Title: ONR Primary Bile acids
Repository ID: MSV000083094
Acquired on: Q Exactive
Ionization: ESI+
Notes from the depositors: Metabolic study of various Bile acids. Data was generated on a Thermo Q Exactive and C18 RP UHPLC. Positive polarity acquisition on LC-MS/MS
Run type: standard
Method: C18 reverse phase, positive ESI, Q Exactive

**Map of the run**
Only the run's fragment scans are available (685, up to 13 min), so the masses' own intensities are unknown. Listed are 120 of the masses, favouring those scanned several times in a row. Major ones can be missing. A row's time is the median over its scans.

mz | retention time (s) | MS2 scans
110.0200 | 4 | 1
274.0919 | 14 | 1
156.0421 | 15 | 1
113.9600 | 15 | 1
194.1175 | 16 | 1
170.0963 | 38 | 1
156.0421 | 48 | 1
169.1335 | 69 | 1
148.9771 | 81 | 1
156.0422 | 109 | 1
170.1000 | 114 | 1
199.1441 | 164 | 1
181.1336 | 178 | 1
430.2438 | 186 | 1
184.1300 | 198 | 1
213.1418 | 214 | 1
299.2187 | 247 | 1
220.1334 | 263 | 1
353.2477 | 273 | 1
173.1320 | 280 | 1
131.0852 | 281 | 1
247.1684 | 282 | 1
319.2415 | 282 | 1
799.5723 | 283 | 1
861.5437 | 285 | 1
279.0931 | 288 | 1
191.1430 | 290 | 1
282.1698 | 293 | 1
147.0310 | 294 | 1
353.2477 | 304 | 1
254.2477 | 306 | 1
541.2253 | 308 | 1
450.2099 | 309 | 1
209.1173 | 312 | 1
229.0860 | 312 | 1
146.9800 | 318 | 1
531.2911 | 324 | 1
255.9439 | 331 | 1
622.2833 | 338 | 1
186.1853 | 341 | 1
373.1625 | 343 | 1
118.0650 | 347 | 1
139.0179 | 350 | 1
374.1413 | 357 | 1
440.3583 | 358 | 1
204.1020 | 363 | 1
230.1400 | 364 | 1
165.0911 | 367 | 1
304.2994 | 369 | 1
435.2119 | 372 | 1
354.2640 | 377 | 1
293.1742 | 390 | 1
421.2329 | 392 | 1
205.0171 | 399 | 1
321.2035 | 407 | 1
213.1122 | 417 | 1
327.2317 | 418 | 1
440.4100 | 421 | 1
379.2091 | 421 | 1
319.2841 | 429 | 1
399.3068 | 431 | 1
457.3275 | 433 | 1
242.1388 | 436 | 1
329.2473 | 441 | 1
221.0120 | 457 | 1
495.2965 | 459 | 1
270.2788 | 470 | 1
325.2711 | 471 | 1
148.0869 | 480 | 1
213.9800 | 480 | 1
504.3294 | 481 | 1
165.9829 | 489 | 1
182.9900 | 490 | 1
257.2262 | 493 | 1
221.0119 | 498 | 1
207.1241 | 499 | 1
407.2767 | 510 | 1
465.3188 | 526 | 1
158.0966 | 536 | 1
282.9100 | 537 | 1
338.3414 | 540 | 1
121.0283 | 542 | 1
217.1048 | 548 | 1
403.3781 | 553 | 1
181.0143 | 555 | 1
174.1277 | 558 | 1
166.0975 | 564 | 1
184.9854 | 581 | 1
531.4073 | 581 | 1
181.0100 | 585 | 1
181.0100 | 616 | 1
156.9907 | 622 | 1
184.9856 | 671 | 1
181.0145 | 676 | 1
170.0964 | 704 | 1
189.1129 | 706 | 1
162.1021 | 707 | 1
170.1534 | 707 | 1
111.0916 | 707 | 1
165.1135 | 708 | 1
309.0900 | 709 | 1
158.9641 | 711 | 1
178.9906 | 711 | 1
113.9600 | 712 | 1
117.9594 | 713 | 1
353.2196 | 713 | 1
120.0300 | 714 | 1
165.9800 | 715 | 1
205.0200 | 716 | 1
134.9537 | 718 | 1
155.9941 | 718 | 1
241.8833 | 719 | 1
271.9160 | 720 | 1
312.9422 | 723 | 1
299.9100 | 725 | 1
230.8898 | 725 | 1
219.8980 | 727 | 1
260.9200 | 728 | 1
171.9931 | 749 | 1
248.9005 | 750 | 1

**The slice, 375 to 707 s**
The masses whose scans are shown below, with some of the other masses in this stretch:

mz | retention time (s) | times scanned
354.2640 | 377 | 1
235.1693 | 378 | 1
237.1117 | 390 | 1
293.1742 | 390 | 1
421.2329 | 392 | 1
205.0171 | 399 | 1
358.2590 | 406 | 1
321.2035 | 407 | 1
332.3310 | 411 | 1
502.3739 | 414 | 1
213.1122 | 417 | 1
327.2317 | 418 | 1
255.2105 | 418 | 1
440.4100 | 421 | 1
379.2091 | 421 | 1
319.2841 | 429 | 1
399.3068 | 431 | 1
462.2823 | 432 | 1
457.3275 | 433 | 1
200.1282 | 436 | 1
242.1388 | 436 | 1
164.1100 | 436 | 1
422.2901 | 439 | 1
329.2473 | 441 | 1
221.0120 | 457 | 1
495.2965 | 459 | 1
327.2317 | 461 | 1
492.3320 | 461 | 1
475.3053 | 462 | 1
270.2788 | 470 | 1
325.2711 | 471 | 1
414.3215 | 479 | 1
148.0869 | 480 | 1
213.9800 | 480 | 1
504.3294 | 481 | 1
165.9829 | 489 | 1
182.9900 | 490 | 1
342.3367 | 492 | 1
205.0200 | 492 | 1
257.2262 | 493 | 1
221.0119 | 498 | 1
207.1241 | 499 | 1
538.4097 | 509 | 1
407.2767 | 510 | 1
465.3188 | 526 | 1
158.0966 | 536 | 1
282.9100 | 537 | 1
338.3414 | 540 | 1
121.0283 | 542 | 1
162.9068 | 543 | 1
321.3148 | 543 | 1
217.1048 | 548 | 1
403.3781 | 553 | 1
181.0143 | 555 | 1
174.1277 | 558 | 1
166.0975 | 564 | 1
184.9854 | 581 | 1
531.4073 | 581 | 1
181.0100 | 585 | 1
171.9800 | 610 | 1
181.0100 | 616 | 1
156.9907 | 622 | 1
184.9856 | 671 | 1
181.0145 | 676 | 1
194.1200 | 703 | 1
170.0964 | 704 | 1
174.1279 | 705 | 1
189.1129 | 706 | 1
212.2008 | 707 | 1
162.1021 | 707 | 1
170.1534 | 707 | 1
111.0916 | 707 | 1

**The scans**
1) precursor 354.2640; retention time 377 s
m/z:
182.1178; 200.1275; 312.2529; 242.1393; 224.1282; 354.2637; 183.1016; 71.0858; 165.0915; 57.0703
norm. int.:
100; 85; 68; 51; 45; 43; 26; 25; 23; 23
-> The ion is C20H36NO4+. Confidence 1.00.
Peak assignments: m/z 57.0703 C4H9+; m/z 71.0858 C5H11+; m/z 165.0915 C10H13O2+ (loss of C10H23NO2); m/z 182.1178 C10H16NO2+ (loss of C10H20O2); m/z 183.1016 C10H15O3+ (loss of C10H21NO); m/z 200.1275 C10H18NO3+ (loss of C10H18O); m/z 224.1282 C12H18NO3+ (loss of C8H18O); m/z 242.1393 C12H20NO4+ (loss of C8H16); m/z 312.2529 C18H34NO3+ (loss of C2H2O); m/z 354.2637 C20H36NO4+ precursor

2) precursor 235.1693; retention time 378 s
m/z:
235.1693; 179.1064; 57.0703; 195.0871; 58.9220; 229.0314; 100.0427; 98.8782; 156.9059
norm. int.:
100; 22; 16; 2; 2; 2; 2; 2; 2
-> Ion C15H23O2+, likely [M+H]+ of C15H22O2; structure open. Confidence 0.96.
Peak assignments: m/z 57.0703 C4H9+ (loss of C11H14O2); m/z 179.1064 C11H15O2+ (loss of C4H8); m/z 235.1693 C15H23O2+ precursor
Possible structures for C15H22O2 [M+H]+ (probability): 3,5-Ditert-butyl-4-hydroxybenzaldehyde, CC(C)(C)c1cc(C=O)cc(C(C)(C)C)c1O: 0.38; 3,5-Di-tert-butylsalicylaldehyde, CC(C)(C)c1cc(C=O)c(O)c(C(C)(C)C)c1: 0.06; 1-(4-butoxyphenyl)pentan-1-one, CCCCOc1ccc(C(=O)CCCC)cc1: 0.04; other: 0.52

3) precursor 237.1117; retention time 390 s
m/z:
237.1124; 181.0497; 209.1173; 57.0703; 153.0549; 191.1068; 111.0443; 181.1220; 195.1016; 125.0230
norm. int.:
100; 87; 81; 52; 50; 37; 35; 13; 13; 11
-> The ion is C13H17O4+. Confidence 0.99.
Peak assignments: m/z 57.0703 C4H9+ (loss of C9H8O4); m/z 111.0443 C6H7O2+ (loss of C7H10O2); m/z 125.0230 C6H5O3+ (loss of C7H12O); m/z 153.0549 C8H9O3+ (loss of C5H8O); m/z 181.0497 C9H9O4+ (loss of C4H8); m/z 181.1220 C11H17O2+ (loss of C2O2); m/z 191.1068 C12H15O2+ (loss of CH2O2); m/z 195.1016 C11H15O3+ (loss of C2H2O); m/z 209.1173 C12H17O3+ (loss of CO); m/z 237.1124 C13H17O4+ precursor

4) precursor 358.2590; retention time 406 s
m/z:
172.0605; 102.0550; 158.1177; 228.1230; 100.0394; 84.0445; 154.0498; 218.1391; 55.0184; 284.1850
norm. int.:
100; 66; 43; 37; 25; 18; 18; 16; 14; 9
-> Ion C19H36NO5+, likely [M+H]+ of C19H35NO5; structure open. Confidence 0.92. Likely class: Carboxylic acids and derivatives.
Peak assignments: m/z 55.0184 C3H3O+; m/z 84.0445 C4H6NO+; m/z 100.0394 C4H6NO2+; m/z 102.0550 C4H8NO2+; m/z 154.0498 C7H8NO3+; m/z 158.1177 C8H16NO2+; m/z 172.0605 C7H10NO4+ (loss of C12H26O); m/z 218.1391 C10H20NO4+ (loss of C9H16O); m/z 228.1230 C11H18NO4+ (loss of C8H18O); m/z 284.1850 C15H26NO4+ (loss of C4H10O)

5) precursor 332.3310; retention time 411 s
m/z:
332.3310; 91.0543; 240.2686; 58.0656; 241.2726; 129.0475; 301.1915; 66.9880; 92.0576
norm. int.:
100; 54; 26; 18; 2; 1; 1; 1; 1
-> The ion is C23H42N+. Confidence 1.00. Likely class: Benzene and substituted derivatives.
Peak assignments: m/z 58.0656 C3H8N+; m/z 91.0543 C7H7+; m/z 240.2686 C16H34N+ (loss of C7H8); m/z 332.3310 C23H42N+ precursor

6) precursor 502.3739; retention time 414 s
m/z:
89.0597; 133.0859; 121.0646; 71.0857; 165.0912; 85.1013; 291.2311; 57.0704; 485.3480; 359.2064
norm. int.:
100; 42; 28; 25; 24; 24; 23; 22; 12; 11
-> The ion is C27H52NO7+. Confidence 1.00.
Peak assignments: m/z 57.0704 C4H9+; m/z 71.0857 C5H11+; m/z 85.1013 C6H13+; m/z 121.0646 C8H9O+; m/z 165.0912 C10H13O2+; m/z 359.2064 C18H31O7+ (loss of C9H21N); m/z 485.3480 C27H49O7+ (loss of NH3)

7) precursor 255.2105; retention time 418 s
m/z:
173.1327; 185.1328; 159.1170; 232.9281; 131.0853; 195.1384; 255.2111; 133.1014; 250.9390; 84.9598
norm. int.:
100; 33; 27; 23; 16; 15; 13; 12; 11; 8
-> The ion is C19H27+. Confidence 1.00.
Peak assignments: m/z 131.0853 C10H11+ (loss of C9H16); m/z 133.1014 C10H13+ (loss of C9H14); m/z 159.1170 C12H15+ (loss of C7H12); m/z 173.1327 C13H17+ (loss of C6H10); m/z 185.1328 C14H17+ (loss of C5H10); m/z 255.2111 C19H27+ precursor
Possible structures (probability): 18-Norabieta-8,11,13-trien-4-ol, CC(C)c1ccc2c(c1)CCC1C(C)(O)CCCC21C as [M+H-H2O]+: 0.38; C=C1CCCC2(C)c3ccc(C(C)C)cc3CCC12 as [M+H]+: 0.17; CC1=CCC2(C)c3ccc(C(C)C)cc3CCC2C1 as [M+H]+: 0.04; other: 0.41

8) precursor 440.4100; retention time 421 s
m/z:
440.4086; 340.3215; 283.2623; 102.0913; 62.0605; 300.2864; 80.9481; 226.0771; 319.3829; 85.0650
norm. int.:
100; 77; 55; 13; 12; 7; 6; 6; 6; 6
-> Ion C27H54NO3+, likely [M+H]+ of C27H53NO3; structure open. Confidence 0.97.
Peak assignments: m/z 62.0605 C2H8NO+; m/z 85.0650 C5H9O+; m/z 102.0913 C5H12NO+; m/z 283.2623 C18H35O2+ (loss of C9H19NO); m/z 340.3215 C21H42NO2+ (loss of C6H12O); m/z 440.4086 C27H54NO3+ precursor
Possible structures for C27H53NO3 [M+H]+ (probability): CCCCCCCCCCCCCCCC(=O)OCCN1C(C)(C)CC(O)CC1(C)C (in silico): 0.20; other: 0.80

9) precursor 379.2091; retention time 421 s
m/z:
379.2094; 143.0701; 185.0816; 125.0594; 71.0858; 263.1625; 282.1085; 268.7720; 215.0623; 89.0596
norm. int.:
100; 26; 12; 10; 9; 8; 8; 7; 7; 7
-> Ion formula probably C19H32NaO6+. Confidence 0.51.
Peak assignments: m/z 71.0858 C5H11+; m/z 89.0596 C4H9O2+; m/z 125.0594 C7H9O2+; m/z 143.0701 C7H11O3+; m/z 185.0816 C9H13O4+ (loss of C10H19NaO2); m/z 263.1625 C14H24NaO3+ (loss of C5H8O3); m/z 379.2094 C19H32NaO6+ precursor

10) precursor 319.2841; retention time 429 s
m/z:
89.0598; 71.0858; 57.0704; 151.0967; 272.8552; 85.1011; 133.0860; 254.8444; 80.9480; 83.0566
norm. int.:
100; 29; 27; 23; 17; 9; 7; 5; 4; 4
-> Triethylene Glycol Monododecyl Ether, C18H38O4, [M+H]+, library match (level 2). SMILES CCCCCCCCCCCCOCCOCCOCCO Chain, branch and double-bond positions are not determined.
Peak assignments: m/z 57.0704 C4H9+; m/z 71.0858 C5H11+; m/z 85.1011 C6H13+; m/z 151.0967 C6H15O4+ (loss of C12H24)

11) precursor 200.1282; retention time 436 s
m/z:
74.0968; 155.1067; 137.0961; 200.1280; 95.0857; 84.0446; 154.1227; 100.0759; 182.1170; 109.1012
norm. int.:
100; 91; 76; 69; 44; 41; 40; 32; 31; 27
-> The ion is C10H18NO3+. Confidence 0.99.
Peak assignments: m/z 74.0968 C4H12N+ (loss of C6H6O3); m/z 84.0446 C4H6NO+ (loss of C6H12O2); m/z 95.0857 C7H11+ (loss of C3H7NO3); m/z 100.0759 C5H10NO+ (loss of C5H8O2); m/z 109.1012 C8H13+ (loss of C2H5NO3); m/z 137.0961 C9H13O+ (loss of CH5NO2); m/z 154.1227 C9H16NO+ (loss of CH2O2); m/z 155.1067 C9H15O2+ (loss of CH3NO); m/z 182.1170 C10H16NO2+ (loss of H2O); m/z 200.1280 C10H18NO3+ precursor

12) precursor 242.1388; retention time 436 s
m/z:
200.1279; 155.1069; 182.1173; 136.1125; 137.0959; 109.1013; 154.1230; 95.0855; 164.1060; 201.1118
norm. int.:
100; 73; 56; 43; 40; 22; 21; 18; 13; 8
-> The ion is C12H20NO4+. Confidence 0.99.
Peak assignments: m/z 95.0855 C7H11+ (loss of C5H9NO4); m/z 109.1013 C8H13+ (loss of C4H7NO4); m/z 136.1125 C9H14N+ (loss of C3H6O4); m/z 137.0959 C9H13O+ (loss of C3H7NO3); m/z 154.1230 C9H16NO+ (loss of C3H4O3); m/z 155.1069 C9H15O2+ (loss of C3H5NO2); m/z 182.1173 C10H16NO2+ (loss of C2H4O2); m/z 200.1279 C10H18NO3+ (loss of C2H2O); m/z 201.1118 C10H17O4+ (loss of C2H3N)

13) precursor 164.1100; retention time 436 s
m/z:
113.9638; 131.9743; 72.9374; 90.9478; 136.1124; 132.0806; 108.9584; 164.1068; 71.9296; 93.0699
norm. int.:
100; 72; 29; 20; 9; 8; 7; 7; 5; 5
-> Formula: undetermined. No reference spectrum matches.

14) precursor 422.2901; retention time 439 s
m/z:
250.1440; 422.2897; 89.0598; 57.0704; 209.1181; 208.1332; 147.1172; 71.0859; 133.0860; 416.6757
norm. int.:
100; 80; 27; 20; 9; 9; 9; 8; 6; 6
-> Ion formula probably C24H40NO5+. Confidence 0.51.
Peak assignments: m/z 57.0704 C4H9+; m/z 71.0859 C5H11+; m/z 147.1172 C11H15+; m/z 208.1332 C12H18NO2+; m/z 209.1181 C12H17O3+; m/z 250.1440 C14H20NO3+ (loss of C10H20O2); m/z 422.2897 C24H40NO5+ precursor

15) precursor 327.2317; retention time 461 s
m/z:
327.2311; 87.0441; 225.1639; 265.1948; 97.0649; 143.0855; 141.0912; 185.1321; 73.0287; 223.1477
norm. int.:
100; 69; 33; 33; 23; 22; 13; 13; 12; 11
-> The ion is C22H31O2+. May be an in-source fragment. Confidence 0.99.
Peak assignments: m/z 73.0287 C3H5O2+; m/z 87.0441 C4H7O2+; m/z 97.0649 C6H9O+; m/z 141.0912 C8H13O2+ (loss of C14H18); m/z 143.0855 C11H11+ (loss of C11H20O2); m/z 185.1321 C14H17+ (loss of C8H14O2); m/z 223.1477 C17H19+ (loss of C5H12O2); m/z 225.1639 C17H21+ (loss of C5H10O2); m/z 265.1948 C20H25+ (loss of C2H6O2); m/z 327.2311 C22H31O2+ precursor

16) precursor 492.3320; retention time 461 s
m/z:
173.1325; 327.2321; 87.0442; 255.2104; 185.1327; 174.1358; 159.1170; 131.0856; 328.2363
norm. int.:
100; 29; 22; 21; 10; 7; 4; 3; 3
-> The ion is C28H46NO6+. Confidence 0.98.
Peak assignments: m/z 87.0442 C4H7O2+; m/z 159.1170 C12H15+; m/z 173.1325 C13H17+; m/z 185.1327 C14H17+; m/z 255.2104 C19H27+; m/z 327.2321 C22H31O2+ (loss of C6H15NO4)

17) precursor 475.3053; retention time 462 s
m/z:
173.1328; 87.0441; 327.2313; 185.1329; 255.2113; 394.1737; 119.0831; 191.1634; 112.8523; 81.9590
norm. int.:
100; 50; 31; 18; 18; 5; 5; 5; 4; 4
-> Ion C28H43O6+, likely [M+H]+ of C28H42O6; structure open. Confidence 0.94.
Peak assignments: m/z 87.0441 C4H7O2+; m/z 173.1328 C13H17+; m/z 185.1329 C14H17+; m/z 191.1634 C10H23O3+; m/z 255.2113 C19H27+; m/z 327.2313 C22H31O2+ (loss of C6H12O4)
Possible structures for C28H42O6 [M+H]+ (probability): CC(=O)OCCOCCOCCOC(=O)C1(C)CCCC2(C)c3ccc(C(C)C)cc3CCC12 (in silico): 0.21; other: 0.79

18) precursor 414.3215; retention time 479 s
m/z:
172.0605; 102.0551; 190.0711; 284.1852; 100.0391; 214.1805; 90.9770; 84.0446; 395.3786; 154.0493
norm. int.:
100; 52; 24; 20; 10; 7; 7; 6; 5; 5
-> Ion C23H44NO5+, likely [M+H]+ of C23H43NO5; structure open. Confidence 0.95.
Peak assignments: m/z 84.0446 C4H6NO+; m/z 100.0391 C4H6NO2+; m/z 102.0551 C4H8NO2+; m/z 154.0493 C7H8NO3+; m/z 172.0605 C7H10NO4+; m/z 190.0711 C7H12NO5+; m/z 214.1805 C12H24NO2+; m/z 284.1852 C15H26NO4+ (loss of C8H18O)

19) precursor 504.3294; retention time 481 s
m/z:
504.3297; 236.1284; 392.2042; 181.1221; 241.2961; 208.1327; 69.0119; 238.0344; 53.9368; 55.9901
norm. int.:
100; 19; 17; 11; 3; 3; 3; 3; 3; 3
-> Formula candidates: C27H47NNaO6+, score 0.14. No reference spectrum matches.

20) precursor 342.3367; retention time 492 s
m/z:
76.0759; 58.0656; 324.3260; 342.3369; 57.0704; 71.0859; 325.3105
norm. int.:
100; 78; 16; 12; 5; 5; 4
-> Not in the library, but it fragments like Lauric isopropanolamide (CCCCCCCCCCCC(=O)NCC(C)O) offset by +84.0939 = +C6H12. (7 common, 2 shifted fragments) Ion C21H44NO2+, neutral C21H43NO2. Probably C6H12 more (longer chain); the site is not known.
Peak assignments: m/z 57.0704 C4H9+; m/z 58.0656 C3H8N+; m/z 71.0859 C5H11+; m/z 76.0759 C3H10NO+; m/z 324.3260 C21H42NO+ (loss of H2O); m/z 325.3105 C21H41O2+ (loss of NH3); m/z 342.3369 C21H44NO2+ precursor

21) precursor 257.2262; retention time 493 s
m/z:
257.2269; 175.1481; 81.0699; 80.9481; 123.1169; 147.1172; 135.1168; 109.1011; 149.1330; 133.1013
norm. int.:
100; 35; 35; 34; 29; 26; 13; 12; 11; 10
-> The ion is C19H29+. Confidence 0.92.
Peak assignments: m/z 81.0699 C6H9+ (loss of C13H20); m/z 109.1011 C8H13+ (loss of C11H16); m/z 123.1169 C9H15+ (loss of C10H14); m/z 133.1013 C10H13+ (loss of C9H16); m/z 135.1168 C10H15+ (loss of C9H14); m/z 147.1172 C11H15+ (loss of C8H14); m/z 149.1330 C11H17+ (loss of C8H12); m/z 175.1481 C13H19+ (loss of C6H10); m/z 257.2269 C19H29+ precursor

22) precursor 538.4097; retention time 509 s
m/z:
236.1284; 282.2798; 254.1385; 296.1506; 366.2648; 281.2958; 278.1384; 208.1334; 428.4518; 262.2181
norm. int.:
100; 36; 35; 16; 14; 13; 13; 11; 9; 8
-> Formula candidates: C31H56NO6+, score 0.90. If C31H56NO6+: peaks explained: 366.2648 C21H36NO4+, 296.1506 C15H22NO5+, 282.2798 C18H36NO+, 278.1384 C15H20NO4+, 254.1385 C13H20NO4+, 236.1284 C13H18NO3+, 208.1334 C12H18NO2+. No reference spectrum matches.

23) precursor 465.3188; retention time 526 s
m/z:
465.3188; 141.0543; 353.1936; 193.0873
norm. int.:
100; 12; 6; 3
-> Ion formula probably C25H46NaO6+. Confidence 0.56.
Peak assignments: m/z 141.0543 C7H9O3+; m/z 353.1936 C17H30NaO6+ (loss of C8H16); m/z 465.3188 C25H46NaO6+ precursor

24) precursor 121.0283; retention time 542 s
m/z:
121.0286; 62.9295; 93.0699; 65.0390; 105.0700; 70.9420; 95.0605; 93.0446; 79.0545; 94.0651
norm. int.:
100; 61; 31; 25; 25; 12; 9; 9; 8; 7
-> The ion is C7H5O2+. May be an in-source fragment.

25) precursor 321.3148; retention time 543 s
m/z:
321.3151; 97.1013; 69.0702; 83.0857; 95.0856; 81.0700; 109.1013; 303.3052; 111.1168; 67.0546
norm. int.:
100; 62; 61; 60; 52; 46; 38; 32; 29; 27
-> The ion is C22H41O+. Confidence 1.00.
Peak assignments: m/z 67.0546 C5H7+; m/z 69.0702 C5H9+; m/z 81.0700 C6H9+; m/z 83.0857 C6H11+; m/z 95.0856 C7H11+; m/z 97.1013 C7H13+; m/z 109.1013 C8H13+; m/z 111.1168 C8H15+; m/z 303.3052 C22H39+ (loss of H2O); m/z 321.3151 C22H41O+ precursor

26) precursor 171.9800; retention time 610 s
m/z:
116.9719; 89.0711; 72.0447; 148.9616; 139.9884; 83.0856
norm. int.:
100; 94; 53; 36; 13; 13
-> Formula: undetermined. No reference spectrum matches.

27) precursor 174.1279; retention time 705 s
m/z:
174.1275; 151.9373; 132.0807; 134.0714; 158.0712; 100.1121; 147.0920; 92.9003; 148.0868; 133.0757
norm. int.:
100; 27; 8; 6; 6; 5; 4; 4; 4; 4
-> Ion C12H16N+, likely [M+H]+ of C12H15N; structure open.

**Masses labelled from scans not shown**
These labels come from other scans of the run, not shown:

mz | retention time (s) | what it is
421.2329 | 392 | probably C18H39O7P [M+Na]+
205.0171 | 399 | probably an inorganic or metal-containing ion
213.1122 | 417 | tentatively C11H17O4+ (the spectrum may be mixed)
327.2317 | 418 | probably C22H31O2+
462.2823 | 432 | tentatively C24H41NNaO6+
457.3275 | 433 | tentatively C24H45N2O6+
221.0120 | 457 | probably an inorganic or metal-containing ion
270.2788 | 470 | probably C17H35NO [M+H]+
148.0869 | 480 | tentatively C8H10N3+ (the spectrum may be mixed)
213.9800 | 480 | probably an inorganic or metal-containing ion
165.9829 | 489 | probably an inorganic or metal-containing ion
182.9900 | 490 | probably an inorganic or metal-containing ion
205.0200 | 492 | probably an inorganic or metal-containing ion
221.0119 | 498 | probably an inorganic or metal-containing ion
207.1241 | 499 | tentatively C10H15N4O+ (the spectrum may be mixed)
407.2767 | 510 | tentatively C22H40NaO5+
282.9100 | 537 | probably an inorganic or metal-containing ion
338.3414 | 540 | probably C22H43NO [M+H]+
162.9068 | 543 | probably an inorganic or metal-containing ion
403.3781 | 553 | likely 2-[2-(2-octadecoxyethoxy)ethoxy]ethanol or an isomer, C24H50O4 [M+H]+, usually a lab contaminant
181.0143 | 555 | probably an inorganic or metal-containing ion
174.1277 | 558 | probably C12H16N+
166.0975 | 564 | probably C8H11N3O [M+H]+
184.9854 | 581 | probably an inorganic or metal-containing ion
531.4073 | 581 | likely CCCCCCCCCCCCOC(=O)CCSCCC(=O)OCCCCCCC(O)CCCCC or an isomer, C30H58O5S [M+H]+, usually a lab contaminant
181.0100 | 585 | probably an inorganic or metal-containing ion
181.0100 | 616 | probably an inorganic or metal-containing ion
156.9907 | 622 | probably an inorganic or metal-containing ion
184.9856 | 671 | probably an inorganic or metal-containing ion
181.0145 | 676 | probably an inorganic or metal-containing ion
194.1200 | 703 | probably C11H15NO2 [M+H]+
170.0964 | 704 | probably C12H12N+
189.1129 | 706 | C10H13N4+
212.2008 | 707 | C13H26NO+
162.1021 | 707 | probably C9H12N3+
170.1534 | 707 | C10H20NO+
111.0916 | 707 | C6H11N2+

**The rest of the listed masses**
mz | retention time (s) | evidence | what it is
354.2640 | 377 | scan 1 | C20H36NO4+
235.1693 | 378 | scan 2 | probably C15H22O2 [M+H]+
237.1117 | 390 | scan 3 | C13H17O4+
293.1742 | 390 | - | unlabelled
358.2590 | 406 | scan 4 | probably C19H35NO5 [M+H]+
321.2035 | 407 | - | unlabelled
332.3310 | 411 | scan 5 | C23H42N+
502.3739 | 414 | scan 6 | C27H52NO7+
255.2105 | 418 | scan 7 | C19H27+
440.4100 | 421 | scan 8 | probably C27H53NO3 [M+H]+
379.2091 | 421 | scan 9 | tentatively C19H32NaO6+
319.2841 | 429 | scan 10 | putatively Triethylene Glycol Monododecyl Ether or an isomer, C18H38O4 [M+H]+, usually a lab contaminant
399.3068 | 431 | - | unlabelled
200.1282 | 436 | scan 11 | C10H18NO3+
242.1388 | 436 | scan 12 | C12H20NO4+
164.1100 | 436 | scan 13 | unlabelled
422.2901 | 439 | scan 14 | tentatively C24H40NO5+
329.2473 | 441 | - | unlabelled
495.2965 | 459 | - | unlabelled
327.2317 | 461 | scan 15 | C22H31O2+
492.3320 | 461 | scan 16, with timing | probably [M+NH4]+ of the molecule that gives 475.3053 (C28H42O6)
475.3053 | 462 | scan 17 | probably C28H42O6 [M+H]+
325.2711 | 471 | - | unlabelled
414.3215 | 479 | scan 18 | probably C23H43NO5 [M+H]+
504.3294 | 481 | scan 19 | unlabelled
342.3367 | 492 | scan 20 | C21H44NO2+
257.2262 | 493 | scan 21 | C19H29+
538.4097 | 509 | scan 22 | unlabelled
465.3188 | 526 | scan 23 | tentatively C25H46NaO6+
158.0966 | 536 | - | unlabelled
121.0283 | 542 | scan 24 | probably C7H5O2+
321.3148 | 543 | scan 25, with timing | probably [M+H-NH3]+ of the molecule that gives 338.3414 (C22H43NO)
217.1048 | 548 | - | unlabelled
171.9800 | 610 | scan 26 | unlabelled
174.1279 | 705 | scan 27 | probably C12H15N [M+H]+

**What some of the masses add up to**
- At 462 s, 2 masses probably come from one molecule, C28H42O6: 475.3053 [M+H]+ and 492.3320 [M+NH4]+.
- At 540 s, 2 masses probably come from one molecule, C22H43NO: 338.3414 [M+H]+ and 321.3148 [M+H-NH3]+.